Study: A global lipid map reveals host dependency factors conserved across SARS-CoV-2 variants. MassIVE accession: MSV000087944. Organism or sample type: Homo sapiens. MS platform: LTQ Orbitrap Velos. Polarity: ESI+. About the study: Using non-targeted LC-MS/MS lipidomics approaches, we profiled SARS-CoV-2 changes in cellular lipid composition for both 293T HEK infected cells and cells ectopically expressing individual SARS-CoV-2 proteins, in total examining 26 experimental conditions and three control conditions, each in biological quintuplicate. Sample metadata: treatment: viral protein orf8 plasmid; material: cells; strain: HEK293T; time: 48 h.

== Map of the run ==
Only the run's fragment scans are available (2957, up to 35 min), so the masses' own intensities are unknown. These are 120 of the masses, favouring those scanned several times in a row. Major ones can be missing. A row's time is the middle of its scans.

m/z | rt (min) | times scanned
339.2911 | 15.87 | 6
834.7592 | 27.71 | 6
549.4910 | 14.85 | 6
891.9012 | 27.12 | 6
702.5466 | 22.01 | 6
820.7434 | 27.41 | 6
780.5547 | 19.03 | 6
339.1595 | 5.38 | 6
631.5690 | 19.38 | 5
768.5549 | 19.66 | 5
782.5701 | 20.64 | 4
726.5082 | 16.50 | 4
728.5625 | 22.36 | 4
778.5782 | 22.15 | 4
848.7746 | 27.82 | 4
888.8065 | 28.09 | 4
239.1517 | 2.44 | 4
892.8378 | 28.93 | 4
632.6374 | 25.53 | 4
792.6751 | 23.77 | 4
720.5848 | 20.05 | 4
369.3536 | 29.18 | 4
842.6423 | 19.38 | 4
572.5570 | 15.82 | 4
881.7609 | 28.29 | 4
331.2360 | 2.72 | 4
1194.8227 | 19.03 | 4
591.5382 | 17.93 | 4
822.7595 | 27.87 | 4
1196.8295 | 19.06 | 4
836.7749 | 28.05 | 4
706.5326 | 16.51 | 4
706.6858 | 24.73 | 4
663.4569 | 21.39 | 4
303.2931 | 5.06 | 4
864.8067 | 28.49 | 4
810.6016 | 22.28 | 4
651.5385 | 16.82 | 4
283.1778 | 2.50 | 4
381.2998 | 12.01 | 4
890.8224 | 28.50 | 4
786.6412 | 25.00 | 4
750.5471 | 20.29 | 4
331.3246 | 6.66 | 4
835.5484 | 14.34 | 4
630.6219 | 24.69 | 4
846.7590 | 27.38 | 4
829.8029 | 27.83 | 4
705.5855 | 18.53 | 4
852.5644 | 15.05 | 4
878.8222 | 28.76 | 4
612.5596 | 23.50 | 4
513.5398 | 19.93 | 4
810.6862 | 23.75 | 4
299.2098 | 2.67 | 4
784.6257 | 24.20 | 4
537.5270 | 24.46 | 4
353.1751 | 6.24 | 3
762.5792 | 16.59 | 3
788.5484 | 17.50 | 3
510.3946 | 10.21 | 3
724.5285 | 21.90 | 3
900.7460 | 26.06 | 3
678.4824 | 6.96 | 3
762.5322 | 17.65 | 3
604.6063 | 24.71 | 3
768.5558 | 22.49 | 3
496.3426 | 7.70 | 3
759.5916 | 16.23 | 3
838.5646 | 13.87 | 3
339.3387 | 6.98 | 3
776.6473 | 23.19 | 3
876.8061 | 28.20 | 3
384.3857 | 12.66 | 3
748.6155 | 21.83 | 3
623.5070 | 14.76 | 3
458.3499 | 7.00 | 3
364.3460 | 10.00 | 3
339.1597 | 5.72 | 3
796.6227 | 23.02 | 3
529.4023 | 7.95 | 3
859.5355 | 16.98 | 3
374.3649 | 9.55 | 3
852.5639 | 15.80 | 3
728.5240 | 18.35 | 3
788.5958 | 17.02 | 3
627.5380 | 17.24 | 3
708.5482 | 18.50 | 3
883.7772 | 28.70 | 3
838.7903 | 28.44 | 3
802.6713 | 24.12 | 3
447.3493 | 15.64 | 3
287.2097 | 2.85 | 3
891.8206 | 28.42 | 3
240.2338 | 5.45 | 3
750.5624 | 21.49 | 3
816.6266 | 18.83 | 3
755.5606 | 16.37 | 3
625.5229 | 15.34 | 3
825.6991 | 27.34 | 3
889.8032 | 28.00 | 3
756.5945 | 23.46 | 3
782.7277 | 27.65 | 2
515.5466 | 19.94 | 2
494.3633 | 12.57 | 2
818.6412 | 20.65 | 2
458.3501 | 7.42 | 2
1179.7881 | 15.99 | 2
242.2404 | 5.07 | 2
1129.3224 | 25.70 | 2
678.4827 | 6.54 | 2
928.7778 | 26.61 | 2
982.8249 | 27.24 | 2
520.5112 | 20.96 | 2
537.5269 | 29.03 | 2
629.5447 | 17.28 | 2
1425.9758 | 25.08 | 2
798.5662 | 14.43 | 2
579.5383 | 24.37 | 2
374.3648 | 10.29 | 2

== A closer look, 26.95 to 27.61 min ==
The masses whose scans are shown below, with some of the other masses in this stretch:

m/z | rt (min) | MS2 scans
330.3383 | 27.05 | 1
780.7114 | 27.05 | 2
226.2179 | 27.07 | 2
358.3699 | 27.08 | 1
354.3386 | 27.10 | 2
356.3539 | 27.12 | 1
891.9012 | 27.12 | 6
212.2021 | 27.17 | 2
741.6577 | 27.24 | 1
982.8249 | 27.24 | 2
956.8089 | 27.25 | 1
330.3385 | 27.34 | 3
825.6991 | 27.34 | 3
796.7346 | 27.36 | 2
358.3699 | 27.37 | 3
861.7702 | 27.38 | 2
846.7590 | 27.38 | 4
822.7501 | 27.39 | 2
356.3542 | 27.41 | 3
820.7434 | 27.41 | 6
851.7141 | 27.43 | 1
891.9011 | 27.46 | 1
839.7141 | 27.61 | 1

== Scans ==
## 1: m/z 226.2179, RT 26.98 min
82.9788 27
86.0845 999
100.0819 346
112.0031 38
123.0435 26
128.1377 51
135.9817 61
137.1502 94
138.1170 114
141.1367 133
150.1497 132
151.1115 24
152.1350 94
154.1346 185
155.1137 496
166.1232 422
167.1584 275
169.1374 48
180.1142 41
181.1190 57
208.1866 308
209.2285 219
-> Tentative composition C14H28NO+. A better scan would help confirm this. Some main peaks are unassigned, so the spectrum may be mixed.

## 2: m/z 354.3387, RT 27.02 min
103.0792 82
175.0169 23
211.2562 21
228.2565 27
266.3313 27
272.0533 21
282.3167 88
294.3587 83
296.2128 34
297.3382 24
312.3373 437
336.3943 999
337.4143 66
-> Tentative composition C22H44NO2+. Some main peaks are unassigned, so the spectrum may be mixed.

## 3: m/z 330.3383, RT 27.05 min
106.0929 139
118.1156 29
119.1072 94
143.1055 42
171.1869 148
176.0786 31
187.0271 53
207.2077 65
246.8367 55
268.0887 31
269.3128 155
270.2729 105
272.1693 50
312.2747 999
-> Composition C20H44NO2+; not identified further. Some main peaks are unassigned, so the spectrum may be mixed.

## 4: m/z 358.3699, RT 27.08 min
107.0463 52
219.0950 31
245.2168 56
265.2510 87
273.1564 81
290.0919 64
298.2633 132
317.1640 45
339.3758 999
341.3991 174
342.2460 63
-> Tentative composition C22H48NO2+. Some main peaks are unassigned, so the spectrum may be mixed.

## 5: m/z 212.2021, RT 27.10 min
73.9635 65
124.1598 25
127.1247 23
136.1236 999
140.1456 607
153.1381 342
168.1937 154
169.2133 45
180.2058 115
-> Tentative composition C13H26NO+. Some main peaks are unassigned, so the spectrum may be mixed.

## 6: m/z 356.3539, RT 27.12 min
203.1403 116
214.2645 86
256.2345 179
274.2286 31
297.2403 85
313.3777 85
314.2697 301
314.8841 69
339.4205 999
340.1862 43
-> Tentative composition C22H46NO2+. Some main peaks are unassigned, so the spectrum may be mixed.

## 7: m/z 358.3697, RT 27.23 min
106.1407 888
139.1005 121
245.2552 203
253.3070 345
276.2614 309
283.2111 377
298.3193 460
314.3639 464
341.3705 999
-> Tentative composition C22H48NO2+.

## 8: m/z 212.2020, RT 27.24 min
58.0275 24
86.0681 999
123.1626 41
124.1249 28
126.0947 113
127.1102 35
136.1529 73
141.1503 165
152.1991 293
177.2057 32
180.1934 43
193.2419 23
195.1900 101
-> Tentative composition C13H26NO+. Some main peaks are unassigned, so the spectrum may be mixed.

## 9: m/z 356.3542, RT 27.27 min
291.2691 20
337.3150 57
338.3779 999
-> Composition C22H46NO2+; not identified further. Some main peaks are unassigned, so the spectrum may be mixed.

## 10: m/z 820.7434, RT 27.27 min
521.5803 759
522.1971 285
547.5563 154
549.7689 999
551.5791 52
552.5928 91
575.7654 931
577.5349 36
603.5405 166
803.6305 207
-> Tentative composition C51H98NO6+. Some main peaks are unassigned, so the spectrum may be mixed.

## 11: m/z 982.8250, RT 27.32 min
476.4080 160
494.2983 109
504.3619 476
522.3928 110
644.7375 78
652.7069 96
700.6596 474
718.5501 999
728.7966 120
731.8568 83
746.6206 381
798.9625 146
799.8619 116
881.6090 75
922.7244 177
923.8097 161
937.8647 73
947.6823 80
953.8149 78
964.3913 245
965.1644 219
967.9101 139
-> Tentative composition C58H113NO8P+. Another ion of the same compound would help confirm this.

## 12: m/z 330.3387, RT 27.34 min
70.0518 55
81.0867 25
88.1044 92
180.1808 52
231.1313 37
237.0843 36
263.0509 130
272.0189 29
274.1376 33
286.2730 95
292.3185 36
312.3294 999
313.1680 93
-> Composition C20H44NO2+; not identified further.

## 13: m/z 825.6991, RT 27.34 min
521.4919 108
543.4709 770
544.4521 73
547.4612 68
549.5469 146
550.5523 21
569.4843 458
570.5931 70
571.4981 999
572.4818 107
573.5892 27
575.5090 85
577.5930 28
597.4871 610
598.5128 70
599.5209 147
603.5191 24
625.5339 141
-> C51H94NaO6+; most likely C51H94O6 as [M+Na]+. No structure assigned. Likely class: Glycerolipids. A better scan would help confirm this.
Peaks:
  521.4919 C32H66NaO3+
  571.4981 C34H67O6+
  597.4871 C37H66NaO4+

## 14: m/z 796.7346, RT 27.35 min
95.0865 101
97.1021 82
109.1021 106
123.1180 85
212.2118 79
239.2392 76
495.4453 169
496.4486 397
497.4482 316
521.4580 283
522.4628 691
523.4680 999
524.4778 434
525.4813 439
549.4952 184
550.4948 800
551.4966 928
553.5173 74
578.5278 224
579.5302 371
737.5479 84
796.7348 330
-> Tentative composition C49H96NO6+. What was isolated is the M+2 isotope of that ion.

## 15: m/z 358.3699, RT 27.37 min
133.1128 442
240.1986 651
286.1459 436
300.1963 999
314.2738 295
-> Composition C22H48NO2+; not identified further.

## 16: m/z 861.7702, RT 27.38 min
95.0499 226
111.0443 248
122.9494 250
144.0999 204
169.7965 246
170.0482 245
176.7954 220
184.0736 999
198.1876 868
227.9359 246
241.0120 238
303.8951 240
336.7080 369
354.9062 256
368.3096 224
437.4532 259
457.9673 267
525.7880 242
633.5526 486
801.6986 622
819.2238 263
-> By mass alone: 111.0443 C6H7O2+, 95.0499 C6H7O+. No formula scored well. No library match.

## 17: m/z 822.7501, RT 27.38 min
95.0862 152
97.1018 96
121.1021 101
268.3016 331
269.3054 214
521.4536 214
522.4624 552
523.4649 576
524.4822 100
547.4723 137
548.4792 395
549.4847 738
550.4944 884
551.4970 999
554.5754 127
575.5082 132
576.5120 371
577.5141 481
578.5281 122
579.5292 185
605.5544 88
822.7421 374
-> Tentative composition C51H98NO6+. What was isolated is the M+2 isotope of that ion.

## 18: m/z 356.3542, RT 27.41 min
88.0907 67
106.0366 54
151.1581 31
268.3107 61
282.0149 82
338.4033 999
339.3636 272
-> Composition C22H46NO2+; not identified further. Some main peaks are unassigned, so the spectrum may be mixed.

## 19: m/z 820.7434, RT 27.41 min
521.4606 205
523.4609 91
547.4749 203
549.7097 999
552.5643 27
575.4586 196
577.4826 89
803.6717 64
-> Elutes with scan 13, and together they fit one molecule, C51H94O6, as [M+Na]+ there and [M+NH4]+ here. So this ion is probably C51H98NO6+.

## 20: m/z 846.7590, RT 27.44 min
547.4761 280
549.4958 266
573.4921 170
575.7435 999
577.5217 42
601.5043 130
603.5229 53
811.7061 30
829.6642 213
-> Lipid: TG 50:3 (C53H96O6, [M+NH4]+). Only the total of carbons and double bonds is known.
Peaks:
  547.4761 C35H63O4+
  573.4921 C37H65O4+
  577.5217 C37H69O4+

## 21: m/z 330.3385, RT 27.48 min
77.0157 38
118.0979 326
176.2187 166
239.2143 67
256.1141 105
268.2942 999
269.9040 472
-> Tentative composition C20H44NO2+. Some main peaks are unassigned, so the spectrum may be mixed.

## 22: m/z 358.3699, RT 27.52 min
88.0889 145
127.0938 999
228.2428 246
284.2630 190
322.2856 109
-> Composition C22H48NO2+; not identified further. Some main peaks are unassigned, so the spectrum may be mixed.

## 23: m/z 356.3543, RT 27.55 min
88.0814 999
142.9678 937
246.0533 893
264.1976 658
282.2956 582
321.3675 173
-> Composition C22H46NO2+; not identified further.

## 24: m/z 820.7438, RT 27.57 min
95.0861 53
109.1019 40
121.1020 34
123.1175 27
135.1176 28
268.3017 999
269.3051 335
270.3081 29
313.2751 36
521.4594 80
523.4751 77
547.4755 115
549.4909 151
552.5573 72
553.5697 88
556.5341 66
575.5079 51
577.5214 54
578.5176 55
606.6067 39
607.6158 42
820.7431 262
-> This mass peaks at the same time as that of scan 13, and the two masses fit one molecule, C51H94O6, as [M+Na]+ there and [M+NH4]+ here. The ion is then C51H98NO6+.
Peaks:
  95.0861 C7H11+
  268.3017 C18H38N+
  521.4594 C33H61O4+
  523.4751 C33H63O4+
  547.4755 C35H63O4+
  549.4909 C35H65O4+
  556.5341 C34H70NO4+
  575.5079 C37H67O4+
  577.5214 C37H69O4+
  578.5176 C36H68NO4+
  820.7431 precursor

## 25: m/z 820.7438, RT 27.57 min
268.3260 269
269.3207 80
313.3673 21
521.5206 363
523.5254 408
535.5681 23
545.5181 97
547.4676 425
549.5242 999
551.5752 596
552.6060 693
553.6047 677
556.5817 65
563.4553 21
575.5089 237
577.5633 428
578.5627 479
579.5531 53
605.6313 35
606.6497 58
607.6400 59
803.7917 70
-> This mass peaks at the same time as that of scan 13, and the two masses fit one molecule, C51H94O6, as [M+Na]+ there and [M+NH4]+ here. The ion is then C51H98NO6+.

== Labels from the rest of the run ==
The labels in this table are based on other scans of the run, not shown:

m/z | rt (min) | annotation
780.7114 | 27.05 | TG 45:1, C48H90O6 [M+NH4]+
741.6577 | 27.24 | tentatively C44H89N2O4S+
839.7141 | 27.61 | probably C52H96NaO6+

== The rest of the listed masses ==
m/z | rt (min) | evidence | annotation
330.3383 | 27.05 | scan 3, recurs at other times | probably C20H44NO2+ (the spectrum may be mixed) (perhaps background, or a peak's tail)
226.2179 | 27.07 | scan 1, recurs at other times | tentatively C14H28NO+ (the spectrum may be mixed) (perhaps background, or a peak's tail)
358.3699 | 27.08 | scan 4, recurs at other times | tentatively C22H48NO2+ (the spectrum may be mixed) (perhaps background, or a peak's tail)
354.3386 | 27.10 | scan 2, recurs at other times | tentatively C22H44NO2+ (the spectrum may be mixed) (perhaps background, or a peak's tail)
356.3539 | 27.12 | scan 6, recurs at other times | tentatively C22H46NO2+ (the spectrum may be mixed) (perhaps background, or a peak's tail)
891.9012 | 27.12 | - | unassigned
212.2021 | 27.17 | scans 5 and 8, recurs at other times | tentatively C13H26NO+ (the spectrum may be mixed) (perhaps background, or a peak's tail)
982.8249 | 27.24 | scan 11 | tentatively C58H113NO8P+
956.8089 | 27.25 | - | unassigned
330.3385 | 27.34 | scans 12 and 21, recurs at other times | probably C20H44NO2+ (perhaps background, or a peak's tail)
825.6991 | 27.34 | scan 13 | probably C51H94O6 [M+Na]+
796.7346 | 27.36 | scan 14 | perhaps an isotope peak of C49H96NO6+
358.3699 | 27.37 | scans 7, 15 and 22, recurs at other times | tentatively C22H48NO2+ (perhaps background, or a peak's tail)
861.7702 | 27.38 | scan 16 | unassigned
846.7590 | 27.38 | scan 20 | TG 50:3, C53H96O6 [M+NH4]+
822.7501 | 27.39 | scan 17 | perhaps an isotope peak of C51H98NO6+
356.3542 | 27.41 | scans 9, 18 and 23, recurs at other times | probably C22H46NO2+ (the spectrum may be mixed) (perhaps background, or a peak's tail)
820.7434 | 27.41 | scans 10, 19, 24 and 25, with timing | probably [M+NH4]+ of the molecule that gives 825.6991 (C51H94O6)
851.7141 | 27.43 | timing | probably [M+Na]+ of the molecule that gives 846.7590 (TG 50:3)
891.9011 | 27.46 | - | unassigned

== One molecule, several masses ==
- At 27.34 min, 2 masses probably come from one molecule, C51H94O6: 825.6991 [M+Na]+ and 820.7434 [M+NH4]+.
- At 27.38 min, 2 masses probably come from one molecule, TG 50:3 (C53H96O6): 846.7590 [M+NH4]+ and 851.7141 [M+Na]+.